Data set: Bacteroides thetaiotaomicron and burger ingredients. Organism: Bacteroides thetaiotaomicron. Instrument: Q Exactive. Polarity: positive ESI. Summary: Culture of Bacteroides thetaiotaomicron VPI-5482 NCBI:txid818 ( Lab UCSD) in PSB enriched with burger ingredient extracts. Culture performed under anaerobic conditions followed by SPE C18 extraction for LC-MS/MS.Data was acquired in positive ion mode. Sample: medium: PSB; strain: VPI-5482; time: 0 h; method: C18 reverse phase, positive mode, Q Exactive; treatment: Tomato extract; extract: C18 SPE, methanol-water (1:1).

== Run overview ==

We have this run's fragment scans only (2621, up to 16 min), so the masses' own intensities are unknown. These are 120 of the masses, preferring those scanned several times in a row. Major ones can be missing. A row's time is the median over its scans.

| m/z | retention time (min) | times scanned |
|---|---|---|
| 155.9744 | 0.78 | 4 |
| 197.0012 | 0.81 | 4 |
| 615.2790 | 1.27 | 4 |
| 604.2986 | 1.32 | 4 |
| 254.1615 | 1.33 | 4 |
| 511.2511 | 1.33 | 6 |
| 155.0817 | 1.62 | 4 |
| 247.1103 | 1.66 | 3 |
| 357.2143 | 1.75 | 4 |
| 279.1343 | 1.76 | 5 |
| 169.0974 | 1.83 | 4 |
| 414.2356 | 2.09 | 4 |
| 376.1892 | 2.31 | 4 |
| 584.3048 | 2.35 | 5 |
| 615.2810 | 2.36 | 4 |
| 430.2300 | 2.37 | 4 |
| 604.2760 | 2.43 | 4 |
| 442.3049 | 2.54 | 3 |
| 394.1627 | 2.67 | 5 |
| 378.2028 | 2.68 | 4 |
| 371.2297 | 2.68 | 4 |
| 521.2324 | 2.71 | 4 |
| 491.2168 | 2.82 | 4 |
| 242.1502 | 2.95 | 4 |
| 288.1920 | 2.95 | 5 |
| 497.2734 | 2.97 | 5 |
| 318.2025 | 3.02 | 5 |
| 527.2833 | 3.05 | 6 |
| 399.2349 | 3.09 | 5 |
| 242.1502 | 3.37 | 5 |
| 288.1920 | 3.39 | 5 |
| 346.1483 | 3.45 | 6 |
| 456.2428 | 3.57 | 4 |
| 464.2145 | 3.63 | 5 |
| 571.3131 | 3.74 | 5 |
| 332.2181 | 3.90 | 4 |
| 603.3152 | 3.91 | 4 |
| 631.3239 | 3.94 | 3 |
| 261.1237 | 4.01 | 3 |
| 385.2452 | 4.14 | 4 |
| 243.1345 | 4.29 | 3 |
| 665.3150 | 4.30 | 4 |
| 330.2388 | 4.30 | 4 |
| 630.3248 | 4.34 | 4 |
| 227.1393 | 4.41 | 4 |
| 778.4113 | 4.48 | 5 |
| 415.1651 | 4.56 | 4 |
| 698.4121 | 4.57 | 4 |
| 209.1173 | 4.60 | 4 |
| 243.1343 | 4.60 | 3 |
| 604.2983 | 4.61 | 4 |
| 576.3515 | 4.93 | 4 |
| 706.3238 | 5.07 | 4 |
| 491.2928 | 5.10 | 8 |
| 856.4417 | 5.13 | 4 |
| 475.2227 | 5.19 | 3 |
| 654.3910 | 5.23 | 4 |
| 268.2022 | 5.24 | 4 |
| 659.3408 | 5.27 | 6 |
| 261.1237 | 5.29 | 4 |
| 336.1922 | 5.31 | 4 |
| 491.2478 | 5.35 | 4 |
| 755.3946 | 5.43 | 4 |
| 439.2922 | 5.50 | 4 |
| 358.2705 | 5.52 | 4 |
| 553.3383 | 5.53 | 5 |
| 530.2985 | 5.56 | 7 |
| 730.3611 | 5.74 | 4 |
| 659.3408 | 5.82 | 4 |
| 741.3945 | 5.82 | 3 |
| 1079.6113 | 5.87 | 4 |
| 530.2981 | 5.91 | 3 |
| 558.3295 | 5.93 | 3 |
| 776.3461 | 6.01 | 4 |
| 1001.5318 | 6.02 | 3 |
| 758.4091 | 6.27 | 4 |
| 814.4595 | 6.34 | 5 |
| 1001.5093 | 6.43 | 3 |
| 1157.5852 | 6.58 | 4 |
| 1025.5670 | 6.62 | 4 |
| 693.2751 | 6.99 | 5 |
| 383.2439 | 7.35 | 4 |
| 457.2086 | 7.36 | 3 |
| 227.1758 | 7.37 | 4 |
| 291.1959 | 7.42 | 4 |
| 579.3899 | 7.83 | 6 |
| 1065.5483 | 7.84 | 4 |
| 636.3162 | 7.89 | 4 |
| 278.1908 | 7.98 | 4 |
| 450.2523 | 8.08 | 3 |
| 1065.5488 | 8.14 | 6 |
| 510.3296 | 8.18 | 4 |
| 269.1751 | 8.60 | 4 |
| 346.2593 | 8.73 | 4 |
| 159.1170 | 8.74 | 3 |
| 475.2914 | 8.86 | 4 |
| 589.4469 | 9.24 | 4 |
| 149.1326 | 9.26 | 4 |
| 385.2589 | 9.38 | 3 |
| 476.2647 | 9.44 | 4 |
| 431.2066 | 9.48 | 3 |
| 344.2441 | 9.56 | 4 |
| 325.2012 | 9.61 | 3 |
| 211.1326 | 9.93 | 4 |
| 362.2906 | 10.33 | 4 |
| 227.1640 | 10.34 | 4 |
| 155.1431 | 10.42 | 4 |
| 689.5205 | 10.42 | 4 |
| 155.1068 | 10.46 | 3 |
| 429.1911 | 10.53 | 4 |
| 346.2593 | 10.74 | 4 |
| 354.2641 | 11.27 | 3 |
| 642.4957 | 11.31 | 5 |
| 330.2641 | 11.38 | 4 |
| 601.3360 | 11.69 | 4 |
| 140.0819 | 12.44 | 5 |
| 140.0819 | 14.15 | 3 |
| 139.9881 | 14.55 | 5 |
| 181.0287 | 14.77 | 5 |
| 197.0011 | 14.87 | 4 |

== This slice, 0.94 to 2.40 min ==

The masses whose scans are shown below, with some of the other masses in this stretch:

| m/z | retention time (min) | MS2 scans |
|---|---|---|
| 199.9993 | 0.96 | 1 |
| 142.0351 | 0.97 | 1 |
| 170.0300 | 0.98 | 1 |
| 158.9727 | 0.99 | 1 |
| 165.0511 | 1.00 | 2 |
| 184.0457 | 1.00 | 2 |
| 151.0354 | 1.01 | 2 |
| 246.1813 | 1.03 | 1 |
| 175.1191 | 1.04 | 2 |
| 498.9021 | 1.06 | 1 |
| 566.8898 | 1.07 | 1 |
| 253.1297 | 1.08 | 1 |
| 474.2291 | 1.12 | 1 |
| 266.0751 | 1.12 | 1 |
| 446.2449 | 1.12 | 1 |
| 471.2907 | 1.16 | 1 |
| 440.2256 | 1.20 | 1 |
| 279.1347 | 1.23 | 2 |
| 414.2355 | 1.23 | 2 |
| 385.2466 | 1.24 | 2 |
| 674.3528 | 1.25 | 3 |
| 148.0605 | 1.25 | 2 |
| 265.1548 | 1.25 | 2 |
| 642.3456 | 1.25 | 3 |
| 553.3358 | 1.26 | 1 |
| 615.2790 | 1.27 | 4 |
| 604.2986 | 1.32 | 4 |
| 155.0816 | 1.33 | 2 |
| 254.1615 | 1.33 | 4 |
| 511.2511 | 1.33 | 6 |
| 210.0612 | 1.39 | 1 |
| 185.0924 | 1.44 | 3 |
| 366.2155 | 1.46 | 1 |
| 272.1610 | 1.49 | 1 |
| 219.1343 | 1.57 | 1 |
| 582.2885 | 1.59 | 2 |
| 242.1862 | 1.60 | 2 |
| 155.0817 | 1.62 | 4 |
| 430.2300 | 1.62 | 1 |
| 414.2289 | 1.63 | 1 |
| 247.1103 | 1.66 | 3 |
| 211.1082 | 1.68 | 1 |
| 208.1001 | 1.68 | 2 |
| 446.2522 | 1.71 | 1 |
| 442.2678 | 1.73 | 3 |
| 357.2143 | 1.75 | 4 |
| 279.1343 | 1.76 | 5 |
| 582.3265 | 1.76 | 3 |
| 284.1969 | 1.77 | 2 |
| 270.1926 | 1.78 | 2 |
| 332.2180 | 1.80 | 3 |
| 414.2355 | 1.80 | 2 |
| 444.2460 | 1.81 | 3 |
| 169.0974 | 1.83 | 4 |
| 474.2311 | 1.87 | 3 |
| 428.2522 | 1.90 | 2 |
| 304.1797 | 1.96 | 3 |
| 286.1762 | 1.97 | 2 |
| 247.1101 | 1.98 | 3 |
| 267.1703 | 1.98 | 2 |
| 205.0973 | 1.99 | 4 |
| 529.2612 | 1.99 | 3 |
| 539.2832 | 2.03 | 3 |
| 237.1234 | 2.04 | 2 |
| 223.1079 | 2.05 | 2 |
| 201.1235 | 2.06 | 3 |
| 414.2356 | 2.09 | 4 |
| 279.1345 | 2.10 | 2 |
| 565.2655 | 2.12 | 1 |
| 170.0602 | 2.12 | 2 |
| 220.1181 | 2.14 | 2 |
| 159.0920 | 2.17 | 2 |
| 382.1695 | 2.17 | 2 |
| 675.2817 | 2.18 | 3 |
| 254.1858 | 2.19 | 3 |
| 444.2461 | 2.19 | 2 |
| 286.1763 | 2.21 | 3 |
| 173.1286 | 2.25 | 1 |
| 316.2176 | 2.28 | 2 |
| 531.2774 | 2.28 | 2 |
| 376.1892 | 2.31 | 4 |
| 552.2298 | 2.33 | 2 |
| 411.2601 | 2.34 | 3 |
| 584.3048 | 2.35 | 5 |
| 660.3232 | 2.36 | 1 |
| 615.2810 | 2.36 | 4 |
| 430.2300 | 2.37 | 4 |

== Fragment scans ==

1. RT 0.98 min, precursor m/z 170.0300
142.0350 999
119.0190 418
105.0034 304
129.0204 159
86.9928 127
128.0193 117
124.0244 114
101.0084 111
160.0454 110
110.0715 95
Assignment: Neutral losses: CO to 142.0350, C2H2O to 128.0193, CH2O2 to 124.0244.

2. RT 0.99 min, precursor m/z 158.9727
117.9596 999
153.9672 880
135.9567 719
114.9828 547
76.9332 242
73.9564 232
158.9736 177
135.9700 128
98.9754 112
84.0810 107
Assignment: Reads as inorganic or metal-containing ion.

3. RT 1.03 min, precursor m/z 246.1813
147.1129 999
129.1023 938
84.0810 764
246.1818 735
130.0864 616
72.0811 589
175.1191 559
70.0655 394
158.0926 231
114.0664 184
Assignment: Tentatively Valyllysine, CC(C)C(N)C(=O)NC(CCCCN)C(=O)O or a related isomer (C11H23N3O3, [M+H]+). Class: Carboxylic acids and derivatives.
Peak formulas, by exact mass: 70.0655: C4H8N+ (C7H16N2O3 lost) | 72.0811: C4H10N+ (C7H14N2O3 lost) | 84.0810: C5H10N+ (C6H14N2O3 lost) | 114.0664: C4H8N3O+ (C7H16O2 lost) | 129.1023: C6H13N2O+ (C5H11NO2 lost) | 130.0864: C6H12NO2+ (C5H12N2O lost) | 147.1129: C6H15N2O2+ (C5H9NO lost) | 158.0926: C6H12N3O2+ (C5H12O lost) | 246.1818: C11H24N3O3+ (precursor)

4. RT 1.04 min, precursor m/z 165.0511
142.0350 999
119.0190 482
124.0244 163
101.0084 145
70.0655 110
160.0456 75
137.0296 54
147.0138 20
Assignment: Reads as magnesium adduct ion (MgC6H9N2O2+).

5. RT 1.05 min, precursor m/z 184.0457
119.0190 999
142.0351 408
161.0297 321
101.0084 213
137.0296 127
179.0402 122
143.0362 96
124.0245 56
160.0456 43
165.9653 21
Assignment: Reads as magnesium adduct ion (MgC6H10NO4+).

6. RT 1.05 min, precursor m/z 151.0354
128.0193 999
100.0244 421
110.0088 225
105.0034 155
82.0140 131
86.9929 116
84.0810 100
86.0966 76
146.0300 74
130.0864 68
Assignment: Reads as magnesium adduct ion (MgC5H7N2O2+).

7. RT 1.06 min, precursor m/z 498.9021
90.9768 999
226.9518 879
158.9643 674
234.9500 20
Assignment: Reads as salt cluster ion.

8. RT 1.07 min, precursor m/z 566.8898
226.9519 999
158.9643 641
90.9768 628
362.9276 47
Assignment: Reads as salt cluster ion.

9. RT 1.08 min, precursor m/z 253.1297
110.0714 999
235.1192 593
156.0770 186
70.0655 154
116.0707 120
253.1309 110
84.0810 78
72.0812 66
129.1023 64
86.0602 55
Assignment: Tentatively Histidylproline, NC(Cc1c[nH]cn1)C(=O)N1CCCC1C(=O)O or a related isomer (C11H16N4O3, [M+H]+). Class: Carboxylic acids and derivatives.
Peak formulas, by exact mass: 70.0655: C4H8N+ (C7H9N3O3 lost) | 72.0812: C4H10N+ (C7H7N3O3 lost) | 84.0810: C5H10N+ (C6H7N3O3 lost) | 86.0602: C4H8NO+ (C7H9N3O2 lost) | 110.0714: C5H8N3+ (C6H9NO3 lost) | 116.0707: C5H10NO2+ (C6H7N3O lost) | 129.1023: C6H13N2O+ (C5H4N2O2 lost) | 156.0770: C6H10N3O2+ (C5H7NO lost) | 235.1192: C11H15N4O2+ (H2O lost) | 253.1309: C11H17N4O3+ (precursor)

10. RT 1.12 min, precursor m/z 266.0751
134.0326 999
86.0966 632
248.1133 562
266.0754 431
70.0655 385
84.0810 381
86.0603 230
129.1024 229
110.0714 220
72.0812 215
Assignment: Best ion formula, uncertain: C9H13N3NaO5+. The call may need more than this one scan.
Peak formulas, by exact mass: 70.0655: C4H8N+ (C5H5N2NaO5 lost) | 72.0812: C4H10N+ (C5H3N2NaO5 lost) | 84.0810: C5H10N+ (C4H3N2NaO5 lost) | 86.0603: C4H8NO+ (C5H5N2NaO4 lost) | 86.0966: C5H12N+ (C4HN2NaO5 lost) | 110.0714: C5H8N3+ (C4H5NaO5 lost) | 129.1024: C6H13N2O+ (C3NNaO4 lost) | 134.0326: C4H5N3NaO+ (C5H8O4 lost) | 266.0754: C9H13N3NaO5+ (precursor)
Structure candidates for C9H13N3O5 [M+Na]+, most likely first: 0.43 gamma-Glutamyl-beta-cyanoalanine, N#CCC(NC(=O)CCC(N)C(=O)O)C(=O)O | 0.57 none of these

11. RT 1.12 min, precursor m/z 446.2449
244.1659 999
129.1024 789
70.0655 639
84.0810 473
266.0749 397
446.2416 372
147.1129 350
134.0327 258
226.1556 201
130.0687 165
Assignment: Likely formula C19H35N5O5S ([M+H]+, ion C19H36N5O5S+). Class: Polypeptides. This scan alone may not settle the call.
Peak formulas, by exact mass: 70.0655: C4H8N+ | 84.0810: C5H10N+ | 129.1024: C6H13N2O+ | 130.0687: C6H12NS+ | 147.1129: C6H15N2O2+ | 226.1556: C11H20N3O2+ | 244.1659: C11H22N3O3+ | 446.2416: C19H36N5O5S+ (precursor)
Structure candidates for C19H35N5O5S [M+H]+, most likely first: 0.19 CSCCC(N)C(=O)NC(C)C(=O)N1CCCC1C(=O)NC(CCCCN)C(=O)O (in silico) | 0.81 none of these

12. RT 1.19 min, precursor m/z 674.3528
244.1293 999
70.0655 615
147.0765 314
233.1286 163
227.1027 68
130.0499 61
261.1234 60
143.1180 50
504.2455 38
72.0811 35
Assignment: Tentatively CC(N)C(=O)NC(C(=O)N1CCCC1C(=O)NC(Cc1ccc(O)cc1)C(=O)N1CCCC1C(=O)NC(CCC(N)=O)C(=O)O)C(C)C or a related isomer (C32H47N7O9, [M+H]+). Class: Carboxylic acids and derivatives.
Peak formulas, by exact mass: 70.0655: C4H8N+ | 130.0499: C5H8NO3+ | 143.1180: C7H15N2O+ | 147.0765: C5H11N2O3+ | 227.1027: C10H15N2O4+ | 233.1286: C13H17N2O2+ | 244.1293: C10H18N3O4+ | 261.1234: C14H17N2O3+
Structure candidates for C32H47N7O9 [M+H]+, most likely first: 0.34 CC(N)C(=O)NC(C(=O)N1CCCC1C(=O)NC(Cc1ccc(O)cc1)C(=O)N1CCCC1C(=O)NC(CCC(N)=O)C(=O)O)C(C)C | 0.66 none of these

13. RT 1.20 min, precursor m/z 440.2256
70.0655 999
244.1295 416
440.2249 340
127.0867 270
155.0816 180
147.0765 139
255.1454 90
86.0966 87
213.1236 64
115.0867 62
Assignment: Likely formula C18H29N7O6 ([M+H]+, ion C18H30N7O6+). Class: Polypeptides. This scan alone may not settle the call.
Peak formulas, by exact mass: 70.0655: C4H8N+ | 86.0966: C5H12N+ | 115.0867: C5H11N2O+ | 127.0867: C6H11N2O+ | 147.0765: C5H11N2O3+ | 155.0816: C7H11N2O2+ | 213.1236: C10H17N2O3+ | 244.1295: C10H18N3O4+ (C8H12N4O2 lost) | 255.1454: C11H19N4O3+ (C7H11N3O3 lost) | 440.2249: C18H30N7O6+ (precursor)
Structure candidates for C18H29N7O6 [M+H]+, most likely first: 0.13 N=C(N)NCCCC(NC(=O)C1CCCN1C(=O)CNC(=O)C1CCC(=O)N1)C(=O)O (in silico) | 0.87 none of these

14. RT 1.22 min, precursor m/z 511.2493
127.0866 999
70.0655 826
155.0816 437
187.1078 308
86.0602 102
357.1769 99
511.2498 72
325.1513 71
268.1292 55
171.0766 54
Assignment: Tentatively CC(NC(=O)C1CCCN1C(=O)CNC(=O)C1CC(O)CN1C(=O)C1CCCN1C(=O)CN)C(=O)O or a related isomer (C22H34N6O8, [M+H]+). Class: Polypeptides.
Peak formulas, by exact mass: 70.0655: C4H8N+ | 86.0602: C4H8NO+ | 127.0866: C6H11N2O+ | 155.0816: C7H11N2O2+ | 171.0766: C7H11N2O3+ | 187.1078: C8H15N2O3+ | 268.1292: C12H18N3O4+ | 325.1513: C14H21N4O5+ (C8H14N2O3 lost) | 357.1769: C15H25N4O6+ (C7H10N2O2 lost) | 511.2498: C22H35N6O8+ (precursor)

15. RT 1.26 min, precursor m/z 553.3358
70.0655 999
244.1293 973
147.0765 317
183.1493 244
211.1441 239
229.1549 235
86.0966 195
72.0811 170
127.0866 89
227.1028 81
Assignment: Tentatively CC(C)CC(N)C(=O)N1CCCC1C(=O)NC(C(=O)N1CCCC1C(=O)NC(CCC(N)=O)C(=O)O)C(C)C or a related isomer (C26H44N6O7, [M+H]+).
Peak formulas, by exact mass: 70.0655: C4H8N+ | 72.0811: C4H10N+ | 86.0966: C5H12N+ | 127.0866: C6H11N2O+ | 147.0765: C5H11N2O3+ | 183.1493: C10H19N2O+ | 211.1441: C11H19N2O2+ | 227.1028: C10H15N2O4+ | 229.1549: C11H21N2O3+ | 244.1293: C10H18N3O4+
Structure candidates for C26H44N6O7 [M+H]+, most likely first: 0.32 CC(C)CC(N)C(=O)N1CCCC1C(=O)NC(C(=O)N1CCCC1C(=O)NC(CCC(N)=O)C(=O)O)C(C)C | 0.68 none of these

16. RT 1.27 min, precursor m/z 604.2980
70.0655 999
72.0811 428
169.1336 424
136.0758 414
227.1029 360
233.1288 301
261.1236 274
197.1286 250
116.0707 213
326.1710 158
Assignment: Tentatively beta-casochemotide-1, CC(C)C(NC(=O)C1CCCN1C(=O)C(N)Cc1ccc(O)cc1)C(=O)NC(CCC(=O)O)C(=O)N1CCCC1C(=O)O or a related isomer (C29H41N5O9, [M+H]+). Class: Polypeptides.
Peak formulas, by exact mass: 70.0655: C4H8N+ | 72.0811: C4H10N+ | 116.0707: C5H10NO2+ | 136.0758: C8H10NO+ | 169.1336: C9H17N2O+ | 197.1286: C10H17N2O2+ | 227.1029: C10H15N2O4+ | 233.1288: C13H17N2O2+ | 261.1236: C14H17N2O3+ | 326.1710: C15H24N3O5+
Structure candidates for C29H41N5O9 [M+H]+, most likely first: 0.45 beta-casochemotide-1, CC(C)C(NC(=O)C1CCCN1C(=O)C(N)Cc1ccc(O)cc1)C(=O)NC(CCC(=O)O)C(=O)N1CCCC1C(=O)O | 0.55 none of these

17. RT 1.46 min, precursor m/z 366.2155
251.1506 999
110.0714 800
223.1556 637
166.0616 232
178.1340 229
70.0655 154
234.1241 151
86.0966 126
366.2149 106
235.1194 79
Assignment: Tentatively CC(C)CC(N)C(=O)NC(Cc1cnc[nH]1)C(=O)N1CCCC1C(=O)O or a related isomer (C17H27N5O4, [M+H]+).
Peak formulas, by exact mass: 70.0655: C4H8N+ | 86.0966: C5H12N+ | 110.0714: C5H8N3+ | 166.0616: C7H8N3O2+ | 178.1340: C10H16N3+ (C7H12N2O4 lost) | 223.1556: C11H19N4O+ (C6H9NO3 lost) | 234.1241: C12H16N3O2+ (C5H12N2O2 lost) | 235.1194: C11H15N4O2+ (C6H13NO2 lost) | 251.1506: C12H19N4O2+ (C5H9NO2 lost) | 366.2149: C17H28N5O4+ (precursor)
Structure candidates for C17H27N5O4 [M+H]+, most likely first: 0.39 CC(C)CC(N)C(=O)NC(Cc1cnc[nH]1)C(=O)N1CCCC1C(=O)O | 0.17 CCC(C)C(N)C(=O)NC(Cc1cnc[nH]1)C(=O)N1CCCC1C(=O)O | 0.44 none of these

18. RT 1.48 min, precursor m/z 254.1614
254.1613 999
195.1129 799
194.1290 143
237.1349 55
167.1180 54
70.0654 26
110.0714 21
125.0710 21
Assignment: Tentatively Verpacamide A, NC(N)=NCCCC1NC(=O)C2CCCN2C1=O or a related isomer (C11H19N5O2, [M+H]+). Class: Carboxylic acids and derivatives.
Peak formulas, by exact mass: 167.1180: C9H15N2O+ (C2H5N3O lost) | 194.1290: C10H16N3O+ (CH4N2O lost) | 195.1129: C10H15N2O2+ (CH5N3 lost) | 237.1349: C11H17N4O2+ (NH3 lost) | 254.1613: C11H20N5O2+ (precursor)

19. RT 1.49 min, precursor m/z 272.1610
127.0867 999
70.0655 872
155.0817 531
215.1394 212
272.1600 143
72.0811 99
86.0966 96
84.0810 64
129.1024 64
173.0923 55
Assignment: Tentatively Gly-Pro-Val, CC(C)C(NC(=O)C1CCCN1C(=O)CN)C(=O)O or a related isomer (C12H21N3O4, [M+H]+). Class: Polypeptides.
Peak formulas, by exact mass: 70.0655: C4H8N+ | 72.0811: C4H10N+ | 84.0810: C5H10N+ (C7H12N2O4 lost) | 86.0966: C5H12N+ (C7H10N2O4 lost) | 127.0867: C6H11N2O+ (C6H11NO3 lost) | 129.1024: C6H13N2O+ (C6H9NO3 lost) | 155.0817: C7H11N2O2+ (C5H11NO2 lost) | 173.0923: C7H13N2O3+ (C5H9NO lost) | 215.1394: C10H19N2O3+ (C2H3NO lost) | 272.1600: C12H22N3O4+ (precursor)

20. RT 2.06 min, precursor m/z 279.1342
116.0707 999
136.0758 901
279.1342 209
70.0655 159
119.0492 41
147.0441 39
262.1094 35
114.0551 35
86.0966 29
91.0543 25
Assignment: tyrosyl-proline, C14H18N2O4, [M+H]+, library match (level 2). SMILES NC(Cc1ccc(O)cc1)C(=O)N1CCCC1C(=O)O A positional isomer or stereoisomer could give the same spectrum. Class: Organic acids and derivatives > Carboxylic acids and derivatives.
Peak formulas, by exact mass: 70.0655: C4H8N+ pyrrolinium (proline/pyrrolidine immonium) | 91.0543: C7H7+ benzyl/tropylium | 114.0551: C5H8NO2+ (C9H11NO2 lost) | 116.0707: C5H10NO2+ (C9H9NO2 lost) | 119.0492: C8H7O+ (C6H12N2O3 lost) | 136.0758: C8H10NO+ tyrosine immonium | 147.0441: C9H7O2+ (C5H12N2O2 lost) | 279.1342: C14H19N2O4+ (precursor)

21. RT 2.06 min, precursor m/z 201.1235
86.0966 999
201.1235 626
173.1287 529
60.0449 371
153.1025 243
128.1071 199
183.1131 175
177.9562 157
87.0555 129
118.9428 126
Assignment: Composition C9H17N2O3+; not identified further. Class: Carboxylic acids and derivatives. Possibly formed in the source.
Peak formulas, by exact mass: 60.0449: C2H6NO+ (C7H11NO2 lost) | 86.0966: C5H12N+ (C4H5NO3 lost) | 87.0555: C3H7N2O+ (C6H10O2 lost) | 128.1071: C7H14NO+ (C2H3NO2 lost) | 153.1025: C8H13N2O+ (CH4O2 lost) | 173.1287: C8H17N2O2+ (CO lost) | 183.1131: C9H15N2O2+ (H2O lost) | 201.1235: C9H17N2O3+ (precursor)

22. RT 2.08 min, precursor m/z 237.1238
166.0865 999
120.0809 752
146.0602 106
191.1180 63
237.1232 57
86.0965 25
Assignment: Likely formula C12H16N2O3 ([M+H]+, ion C12H17N2O3+). Class: Carboxylic acids and derivatives.
Peak formulas, by exact mass: 120.0809: C8H10N+ (C4H7NO3 lost) | 146.0602: C9H8NO+ (C3H9NO2 lost) | 166.0865: C9H12NO2+ (C3H5NO lost) | 191.1180: C11H15N2O+ (CH2O2 lost) | 237.1232: C12H17N2O3+ (precursor)
Structure candidates for C12H16N2O3 [M+H]+, most likely first: 0.31 Ala-phe, CC(N)C(=O)NC(Cc1ccccc1)C(=O)O | 0.69 none of these

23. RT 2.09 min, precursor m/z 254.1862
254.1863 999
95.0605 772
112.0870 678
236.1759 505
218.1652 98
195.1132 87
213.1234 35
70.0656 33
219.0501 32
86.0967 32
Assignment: Likely formula C13H23N3O2 ([M+H]+, ion C13H24N3O2+). Class: Fatty Acyls.
Peak formulas, by exact mass: 70.0656: C4H8N+ (C9H16N2O2 lost) | 86.0967: C5H12N+ (C8H12N2O2 lost) | 95.0605: C5H7N2+ (C8H17NO2 lost) | 112.0870: C5H10N3+ (C8H14O2 lost) | 195.1132: C10H15N2O2+ (C3H9N lost) | 218.1652: C13H20N3+ (2 H2O lost) | 236.1759: C13H22N3O+ (H2O lost) | 254.1863: C13H24N3O2+ (precursor)
Structure candidates for C13H23N3O2 [M+H]+, most likely first: 0.14 CCCCCC(O)CC(=O)NCCc1cnc[nH]1 (in silico) | 0.86 none of these

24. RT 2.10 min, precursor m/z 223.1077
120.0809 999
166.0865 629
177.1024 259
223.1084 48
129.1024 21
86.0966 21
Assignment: [M+H]+ of Glycyl-L-phenylalanine (C11H14N2O3); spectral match. NCC(=O)NC(Cc1ccccc1)C(=O)O. Compound class: Carboxylic acids and derivatives.
Peak formulas, by exact mass: 120.0809: C8H10N+ phenylalanine immonium | 166.0865: C9H12NO2+ (C2H3NO lost) | 177.1024: C10H13N2O+ (CH2O2 lost) | 223.1084: C11H15N2O3+ (precursor)

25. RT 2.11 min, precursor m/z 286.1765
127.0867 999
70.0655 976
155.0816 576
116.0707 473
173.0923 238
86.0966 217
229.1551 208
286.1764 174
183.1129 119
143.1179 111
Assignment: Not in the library, but it fragments like diprotin A (CCC(C)C(N)C(=O)N1CCCC1C(=O)NC(C(=O)O)C(C)CC) offset by -56.0626 = -C4H8. Likely C13H23N3O4, observed as [M+H]+. The formula is firmer than the structure.
Peak formulas, by exact mass: 70.0655: C4H8N+ | 86.0966: C5H12N+ | 116.0707: C5H10NO2+ (C8H14N2O2 lost) | 127.0867: C6H11N2O+ (C7H13NO3 lost) | 155.0816: C7H11N2O2+ (C6H13NO2 lost) | 173.0923: C7H13N2O3+ (C6H11NO lost) | 229.1551: C11H21N2O3+ (C2H3NO lost) | 286.1764: C13H24N3O4+ (precursor)

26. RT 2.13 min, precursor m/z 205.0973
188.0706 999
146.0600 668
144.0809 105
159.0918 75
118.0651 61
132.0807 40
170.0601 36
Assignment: [M+H]+, C11H12N2O2, NC(Cc1c[nH]c2ccccc12)C(=O)O, Tryptophan [level 2] Could also be O=C(O)CNCc1c[nH]c2ccccc12. Compound class: Indoles and derivatives.
Peak formulas, by exact mass: 118.0651: C8H8N+ (C3H5NO2 lost) | 132.0807: C9H10N+ (C2H3NO2 lost) | 144.0809: C10H10N+ (CH3NO2 lost) | 146.0600: C9H8NO+ (C2H5NO lost) | 159.0918: C10H11N2+ (CH2O2 lost) | 170.0601: C11H8NO+ (H2O + NH3 lost) | 188.0706: C11H10NO2+ (NH3 lost)

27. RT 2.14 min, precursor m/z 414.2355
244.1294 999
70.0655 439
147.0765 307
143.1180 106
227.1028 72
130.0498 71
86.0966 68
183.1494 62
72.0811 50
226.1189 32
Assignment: Likely formula C18H31N5O6 ([M+H]+, ion C18H32N5O6+). Class: Polypeptides.
Peak formulas, by exact mass: 70.0655: C4H8N+ | 72.0811: C4H10N+ | 86.0966: C5H12N+ | 130.0498: C5H8NO3+ | 143.1180: C7H15N2O+ | 147.0765: C5H11N2O3+ | 183.1494: C10H19N2O+ | 227.1028: C10H15N2O4+ (C8H17N3O2 lost) | 244.1294: C10H18N3O4+ (C8H14N2O2 lost)
Structure candidates for C18H31N5O6 [M+H]+, most likely first: 0.06 CC(C)CC(NC(=O)CN)C(=O)N1CCCC1C(=O)NC(CCC(N)=O)C(=O)O (in silico) | 0.05 CCC(C)C(NC(=O)CN)C(=O)N1CCCC1C(=O)NC(CCC(N)=O)C(=O)O (in silico) | 0.89 none of these

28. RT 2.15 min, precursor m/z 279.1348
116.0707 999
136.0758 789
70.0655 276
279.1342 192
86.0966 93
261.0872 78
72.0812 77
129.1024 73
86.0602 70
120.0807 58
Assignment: C14H18N2O4, seen as [M+H]+. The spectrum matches tyrosyl-proline, NC(Cc1ccc(O)cc1)C(=O)N1CCCC1C(=O)O (MSI level 2). Belongs to Organic acids and derivatives > Carboxylic acids and derivatives.
Peak formulas, by exact mass: 70.0655: C4H8N+ pyrrolinium (proline/pyrrolidine immonium) | 72.0812: C4H10N+ | 86.0966: C5H12N+ (C9H7NO4 lost) | 116.0707: C5H10NO2+ (C9H9NO2 lost) | 120.0807: C8H10N+ phenylalanine immonium | 136.0758: C8H10NO+ tyrosine immonium | 279.1342: C14H19N2O4+ (precursor)

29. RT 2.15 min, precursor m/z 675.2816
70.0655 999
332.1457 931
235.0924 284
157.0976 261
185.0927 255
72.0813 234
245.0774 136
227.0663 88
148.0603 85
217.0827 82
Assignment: Likely formula C27H42N6O14 ([M+H]+, ion C27H43N6O14+).
Peak formulas, by exact mass: 70.0655: C4H8N+ | 72.0813: C4H10N+ | 148.0603: C5H10NO4+ | 157.0976: C7H13N2O2+ | 185.0927: C8H13N2O3+ | 227.0663: C9H11N2O5+ | 235.0924: C8H15N2O6+ | 245.0774: C9H13N2O6+ | 332.1457: C13H22N3O7+
Structure candidates for C27H42N6O14 [M+H]+, most likely first: 0.10 CC(C)C(NC(=O)C(CC(=O)O)NC(=O)C(N)CCC(=O)O)C(=O)N1CCCC1C(=O)NC(CO)C(=O)NC(CCC(=O)O)C(=O)O (in silico) | 0.90 none of these

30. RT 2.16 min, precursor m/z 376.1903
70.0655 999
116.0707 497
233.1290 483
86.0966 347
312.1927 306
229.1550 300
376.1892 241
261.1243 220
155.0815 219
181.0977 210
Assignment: Likely formula C16H29N3O5S ([M+H]+, ion C16H30N3O5S+).
Peak formulas, by exact mass: 70.0655: C4H8N+ | 86.0966: C5H12N+ | 116.0707: C5H10NO2+ | 155.0815: C7H11N2O2+ | 181.0977: C9H13N2O2+ (C7H17NO3S lost) | 229.1550: C11H21N2O3+ (C5H9NO2S lost) | 233.1290: C13H17N2O2+ | 261.1243: C14H17N2O3+ | 312.1927: C15H26N3O4+ (CH4OS lost) | 376.1892: C16H30N3O5S+ (precursor)

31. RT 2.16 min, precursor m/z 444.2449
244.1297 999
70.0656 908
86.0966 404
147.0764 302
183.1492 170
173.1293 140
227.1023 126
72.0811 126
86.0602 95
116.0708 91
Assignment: Likely formula C19H33N5O7 ([M+H]+, ion C19H34N5O7+).
Peak formulas, by exact mass: 70.0656: C4H8N+ | 72.0811: C4H10N+ | 86.0602: C4H8NO+ | 86.0966: C5H12N+ | 116.0708: C5H10NO2+ | 147.0764: C5H11N2O3+ | 173.1293: C8H17N2O2+ | 183.1492: C10H19N2O+ | 227.1023: C10H15N2O4+ | 244.1297: C10H18N3O4+

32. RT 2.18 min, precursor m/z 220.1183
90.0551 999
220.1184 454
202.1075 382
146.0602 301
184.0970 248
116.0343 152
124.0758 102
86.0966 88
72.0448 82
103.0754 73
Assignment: Putatively pantothenic acid (C9H17NO5, [M+H]+): CC(C)(CO)C(O)C(=O)NCCC(=O)O. Compound class: Organic oxygen compounds > Organooxygen compounds.
Peak formulas, by exact mass: 72.0448: C3H6NO+ (C6H12O4 lost) | 86.0966: C5H12N+ (C4H6O5 lost) | 90.0551: C3H8NO2+ (C6H10O3 lost) | 103.0754: C5H11O2+ (C4H7NO3 lost) | 116.0343: C4H6NO3+ (C5H12O2 lost) | 124.0758: C7H10NO+ | 184.0970: C9H14NO3+ (2 H2O lost) | 202.1075: C9H16NO4+ (H2O lost) | 220.1184: C9H18NO5+ (precursor)

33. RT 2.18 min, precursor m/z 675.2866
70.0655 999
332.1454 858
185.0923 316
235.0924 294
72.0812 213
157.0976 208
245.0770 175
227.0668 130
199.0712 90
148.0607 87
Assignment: Composition C27H43N6O14+; not identified further.
Peak formulas, by exact mass: 70.0655: C4H8N+ | 72.0812: C4H10N+ | 148.0607: C5H10NO4+ | 157.0976: C7H13N2O2+ | 185.0923: C8H13N2O3+ | 199.0712: C8H11N2O4+ | 235.0924: C8H15N2O6+ | 245.0770: C9H13N2O6+ | 332.1454: C13H22N3O7+

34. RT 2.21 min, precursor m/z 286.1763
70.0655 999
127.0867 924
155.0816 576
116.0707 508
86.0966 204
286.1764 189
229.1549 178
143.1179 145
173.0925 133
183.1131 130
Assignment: Likely formula C13H23N3O4 ([M+H]+, ion C13H24N3O4+).
Peak formulas, by exact mass: 70.0655: C4H8N+ | 86.0966: C5H12N+ | 116.0707: C5H10NO2+ (C8H14N2O2 lost) | 127.0867: C6H11N2O+ (C7H13NO3 lost) | 143.1179: C7H15N2O+ (C6H9NO3 lost) | 155.0816: C7H11N2O2+ (C6H13NO2 lost) | 173.0925: C7H13N2O3+ (C6H11NO lost) | 183.1131: C9H15N2O2+ (C4H9NO2 lost) | 229.1549: C11H21N2O3+ (C2H3NO lost) | 286.1764: C13H24N3O4+ (precursor)
Structure candidates for C13H23N3O4 [M+H]+, most likely first: 0.16 Gly-Pro-Ile, CCC(C)C(NC(=O)C1CCCN1C(=O)CN)C(=O)O | 0.10 Gly-Pro-Leu, CC(C)CC(NC(=O)C1CCCN1C(=O)CN)C(=O)O | 0.74 none of these

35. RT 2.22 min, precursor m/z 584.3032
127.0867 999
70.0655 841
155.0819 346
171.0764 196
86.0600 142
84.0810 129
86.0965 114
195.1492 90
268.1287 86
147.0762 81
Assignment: Likely formula C25H41N7O9 ([M+H]+, ion C25H42N7O9+). Class: Polypeptides.
Peak formulas, by exact mass: 70.0655: C4H8N+ | 84.0810: C5H10N+ | 86.0600: C4H8NO+ | 86.0965: C5H12N+ | 127.0867: C6H11N2O+ | 147.0762: C5H11N2O3+ | 155.0819: C7H11N2O2+ | 171.0764: C7H11N2O3+ | 195.1492: C11H19N2O+ | 268.1287: C12H18N3O4+
Structure candidates for C25H41N7O9 [M+H]+, most likely first: 0.08 CC(C)CC(NC(=O)CNC(=O)C1CC(O)CN1C(=O)C1CCCN1C(=O)CN)C(=O)NC(CCC(N)=O)C(=O)O (in silico) | 0.04 CCC(C)C(NC(=O)CNC(=O)C1CC(O)CN1C(=O)C1CCCN1C(=O)CN)C(=O)NC(CCC(N)=O)C(=O)O (in silico) | 0.88 none of these

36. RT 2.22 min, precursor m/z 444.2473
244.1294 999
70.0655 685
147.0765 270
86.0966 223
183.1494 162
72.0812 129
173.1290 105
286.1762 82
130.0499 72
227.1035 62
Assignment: Likely formula C19H33N5O7 ([M+H]+, ion C19H34N5O7+).
Peak formulas, by exact mass: 70.0655: C4H8N+ | 72.0812: C4H10N+ | 86.0966: C5H12N+ | 130.0499: C5H8NO3+ | 147.0765: C5H11N2O3+ | 173.1290: C8H17N2O2+ | 183.1494: C10H19N2O+ | 227.1035: C10H15N2O4+ | 244.1294: C10H18N3O4+ | 286.1762: C13H24N3O4+ (C6H10N2O3 lost)

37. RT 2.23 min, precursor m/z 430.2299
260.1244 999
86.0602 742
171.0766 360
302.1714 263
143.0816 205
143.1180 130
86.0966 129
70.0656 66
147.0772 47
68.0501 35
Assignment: Likely formula C18H31N5O7 ([M+H]+, ion C18H32N5O7+). Class: Carboxylic acids and derivatives.
Peak formulas, by exact mass: 70.0656: C4H8N+ | 86.0602: C4H8NO+ | 86.0966: C5H12N+ | 143.0816: C6H11N2O2+ | 143.1180: C7H15N2O+ | 147.0772: C5H11N2O3+ | 171.0766: C7H11N2O3+ | 260.1244: C10H18N3O5+ (C8H14N2O2 lost) | 302.1714: C13H24N3O5+ (C5H8N2O2 lost)
Structure candidates for C18H31N5O7 [M+H]+, most likely first: 0.08 CC(C)CC(NC(=O)CN)C(=O)N1CC(O)CC1C(=O)NCC(=O)NC(C)C(=O)O (in silico) | 0.03 CCC(C)C(NC(=O)CN)C(=O)N1CC(O)CC1C(=O)NCC(=O)NC(C)C(=O)O (in silico) | 0.89 none of these

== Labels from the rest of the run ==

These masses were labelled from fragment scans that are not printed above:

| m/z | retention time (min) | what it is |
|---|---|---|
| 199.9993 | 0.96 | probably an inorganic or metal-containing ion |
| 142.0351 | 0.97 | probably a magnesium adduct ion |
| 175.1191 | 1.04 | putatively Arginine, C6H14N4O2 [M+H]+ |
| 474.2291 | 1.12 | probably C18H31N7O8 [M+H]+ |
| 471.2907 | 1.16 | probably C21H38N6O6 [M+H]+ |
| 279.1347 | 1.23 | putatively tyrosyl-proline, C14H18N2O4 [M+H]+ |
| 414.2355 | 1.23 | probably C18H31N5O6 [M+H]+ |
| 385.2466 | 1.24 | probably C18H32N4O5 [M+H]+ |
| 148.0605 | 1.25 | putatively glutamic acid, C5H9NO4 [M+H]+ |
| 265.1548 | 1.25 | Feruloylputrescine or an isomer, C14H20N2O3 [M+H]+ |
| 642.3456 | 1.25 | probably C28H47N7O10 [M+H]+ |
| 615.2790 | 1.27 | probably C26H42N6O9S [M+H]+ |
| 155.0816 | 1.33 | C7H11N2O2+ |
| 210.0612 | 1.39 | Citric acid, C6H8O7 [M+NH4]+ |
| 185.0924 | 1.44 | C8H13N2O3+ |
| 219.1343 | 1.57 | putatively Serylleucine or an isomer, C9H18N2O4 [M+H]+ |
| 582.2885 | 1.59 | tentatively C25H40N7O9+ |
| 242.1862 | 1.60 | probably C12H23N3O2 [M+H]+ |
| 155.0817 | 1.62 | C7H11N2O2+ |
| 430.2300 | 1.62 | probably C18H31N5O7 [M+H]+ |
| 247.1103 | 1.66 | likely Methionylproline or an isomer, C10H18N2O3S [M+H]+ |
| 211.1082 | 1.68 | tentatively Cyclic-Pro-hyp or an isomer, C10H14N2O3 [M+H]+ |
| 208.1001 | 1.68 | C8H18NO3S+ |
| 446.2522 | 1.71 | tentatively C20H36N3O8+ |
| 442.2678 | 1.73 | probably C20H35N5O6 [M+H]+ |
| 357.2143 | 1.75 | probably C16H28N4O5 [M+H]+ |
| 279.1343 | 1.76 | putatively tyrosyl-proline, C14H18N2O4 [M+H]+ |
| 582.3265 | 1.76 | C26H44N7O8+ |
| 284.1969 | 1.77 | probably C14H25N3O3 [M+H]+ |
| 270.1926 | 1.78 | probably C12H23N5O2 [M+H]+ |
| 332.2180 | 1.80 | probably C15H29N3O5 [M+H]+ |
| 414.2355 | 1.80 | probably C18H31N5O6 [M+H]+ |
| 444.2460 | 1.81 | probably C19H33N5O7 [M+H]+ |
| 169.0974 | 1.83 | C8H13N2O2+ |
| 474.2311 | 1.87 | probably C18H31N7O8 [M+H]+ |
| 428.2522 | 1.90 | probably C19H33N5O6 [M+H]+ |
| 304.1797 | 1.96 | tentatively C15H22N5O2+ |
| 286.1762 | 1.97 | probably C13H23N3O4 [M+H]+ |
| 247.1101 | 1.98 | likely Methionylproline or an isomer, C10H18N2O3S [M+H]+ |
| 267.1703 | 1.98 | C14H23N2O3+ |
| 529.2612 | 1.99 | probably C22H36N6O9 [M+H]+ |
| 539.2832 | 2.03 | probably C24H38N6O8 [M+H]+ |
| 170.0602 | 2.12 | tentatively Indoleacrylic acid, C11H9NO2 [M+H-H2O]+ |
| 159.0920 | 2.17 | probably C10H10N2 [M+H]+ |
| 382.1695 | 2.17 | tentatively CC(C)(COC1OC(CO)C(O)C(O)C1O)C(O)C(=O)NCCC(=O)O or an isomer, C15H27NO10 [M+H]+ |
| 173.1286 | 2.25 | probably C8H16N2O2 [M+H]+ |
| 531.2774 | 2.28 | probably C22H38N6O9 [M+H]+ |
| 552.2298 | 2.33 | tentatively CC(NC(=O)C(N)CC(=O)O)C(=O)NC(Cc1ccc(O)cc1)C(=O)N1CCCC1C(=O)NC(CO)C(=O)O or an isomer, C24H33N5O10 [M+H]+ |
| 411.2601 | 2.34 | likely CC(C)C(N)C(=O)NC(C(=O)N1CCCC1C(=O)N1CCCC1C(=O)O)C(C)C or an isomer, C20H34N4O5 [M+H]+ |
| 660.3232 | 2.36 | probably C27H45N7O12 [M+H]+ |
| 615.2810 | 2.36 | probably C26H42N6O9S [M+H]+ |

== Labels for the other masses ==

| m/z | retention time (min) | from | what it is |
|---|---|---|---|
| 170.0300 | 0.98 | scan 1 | no label |
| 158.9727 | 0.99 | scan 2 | probably an inorganic or metal-containing ion |
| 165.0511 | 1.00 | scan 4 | probably a magnesium adduct ion |
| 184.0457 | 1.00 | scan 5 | probably a magnesium adduct ion |
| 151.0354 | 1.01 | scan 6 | probably a magnesium adduct ion |
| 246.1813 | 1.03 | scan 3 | tentatively Valyllysine or an isomer, C11H23N3O3 [M+H]+ |
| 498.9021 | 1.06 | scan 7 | probably a salt cluster ion |
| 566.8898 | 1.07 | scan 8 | probably a salt cluster ion |
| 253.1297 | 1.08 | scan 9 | tentatively Histidylproline or an isomer, C11H16N4O3 [M+H]+ |
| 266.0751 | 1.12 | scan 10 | tentatively C9H13N3NaO5+ |
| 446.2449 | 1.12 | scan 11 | probably C19H35N5O5S [M+H]+ |
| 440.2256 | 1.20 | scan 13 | probably C18H29N7O6 [M+H]+ |
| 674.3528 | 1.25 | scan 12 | tentatively CC(N)C(=O)NC(C(=O)N1CCCC1C(=O)NC(Cc1ccc(O)cc1)C(=O)N1CCCC1C(=O)NC(CCC(N)=O)C(=O)O)C(C)C or an isomer, C32H47N7O9 [M+H]+ |
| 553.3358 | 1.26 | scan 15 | tentatively CC(C)CC(N)C(=O)N1CCCC1C(=O)NC(C(=O)N1CCCC1C(=O)NC(CCC(N)=O)C(=O)O)C(C)C or an isomer, C26H44N6O7 [M+H]+ |
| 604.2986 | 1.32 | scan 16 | tentatively beta-casochemotide-1 or an isomer, C29H41N5O9 [M+H]+ |
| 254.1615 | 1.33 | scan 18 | tentatively Verpacamide A or an isomer, C11H19N5O2 [M+H]+ |
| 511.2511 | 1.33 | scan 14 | tentatively CC(NC(=O)C1CCCN1C(=O)CNC(=O)C1CC(O)CN1C(=O)C1CCCN1C(=O)CN)C(=O)O or an isomer, C22H34N6O8 [M+H]+ |
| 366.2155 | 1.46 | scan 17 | tentatively CC(C)CC(N)C(=O)NC(Cc1cnc[nH]1)C(=O)N1CCCC1C(=O)O or an isomer, C17H27N5O4 [M+H]+ |
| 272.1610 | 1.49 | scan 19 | tentatively Gly-Pro-Val or an isomer, C12H21N3O4 [M+H]+ |
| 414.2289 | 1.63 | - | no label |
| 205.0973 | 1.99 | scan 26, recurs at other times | putatively Tryptophan or an isomer, C11H12N2O2 [M+H]+ (perhaps background, or a peak's tail) |
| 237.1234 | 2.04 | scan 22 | probably C12H16N2O3 [M+H]+ |
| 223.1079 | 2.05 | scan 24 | putatively Glycyl-L-phenylalanine, C11H14N2O3 [M+H]+ |
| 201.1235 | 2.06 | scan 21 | C9H17N2O3+ |
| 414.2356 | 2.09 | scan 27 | probably C18H31N5O6 [M+H]+ |
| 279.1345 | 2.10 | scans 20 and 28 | putatively tyrosyl-proline, C14H18N2O4 [M+H]+ |
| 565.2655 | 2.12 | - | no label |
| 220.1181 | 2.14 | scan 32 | putatively pantothenic acid, C9H17NO5 [M+H]+ |
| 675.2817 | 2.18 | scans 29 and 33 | probably C27H42N6O14 [M+H]+ |
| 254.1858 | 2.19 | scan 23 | probably C13H23N3O2 [M+H]+ |
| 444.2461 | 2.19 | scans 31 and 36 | probably C19H33N5O7 [M+H]+ |
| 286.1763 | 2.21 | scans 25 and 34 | probably C13H23N3O4 [M+H]+ |
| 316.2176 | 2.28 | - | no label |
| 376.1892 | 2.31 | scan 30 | probably C16H29N3O5S [M+H]+ |
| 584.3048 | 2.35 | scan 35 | probably C25H41N7O9 [M+H]+ |
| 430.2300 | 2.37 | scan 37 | probably C18H31N5O7 [M+H]+ |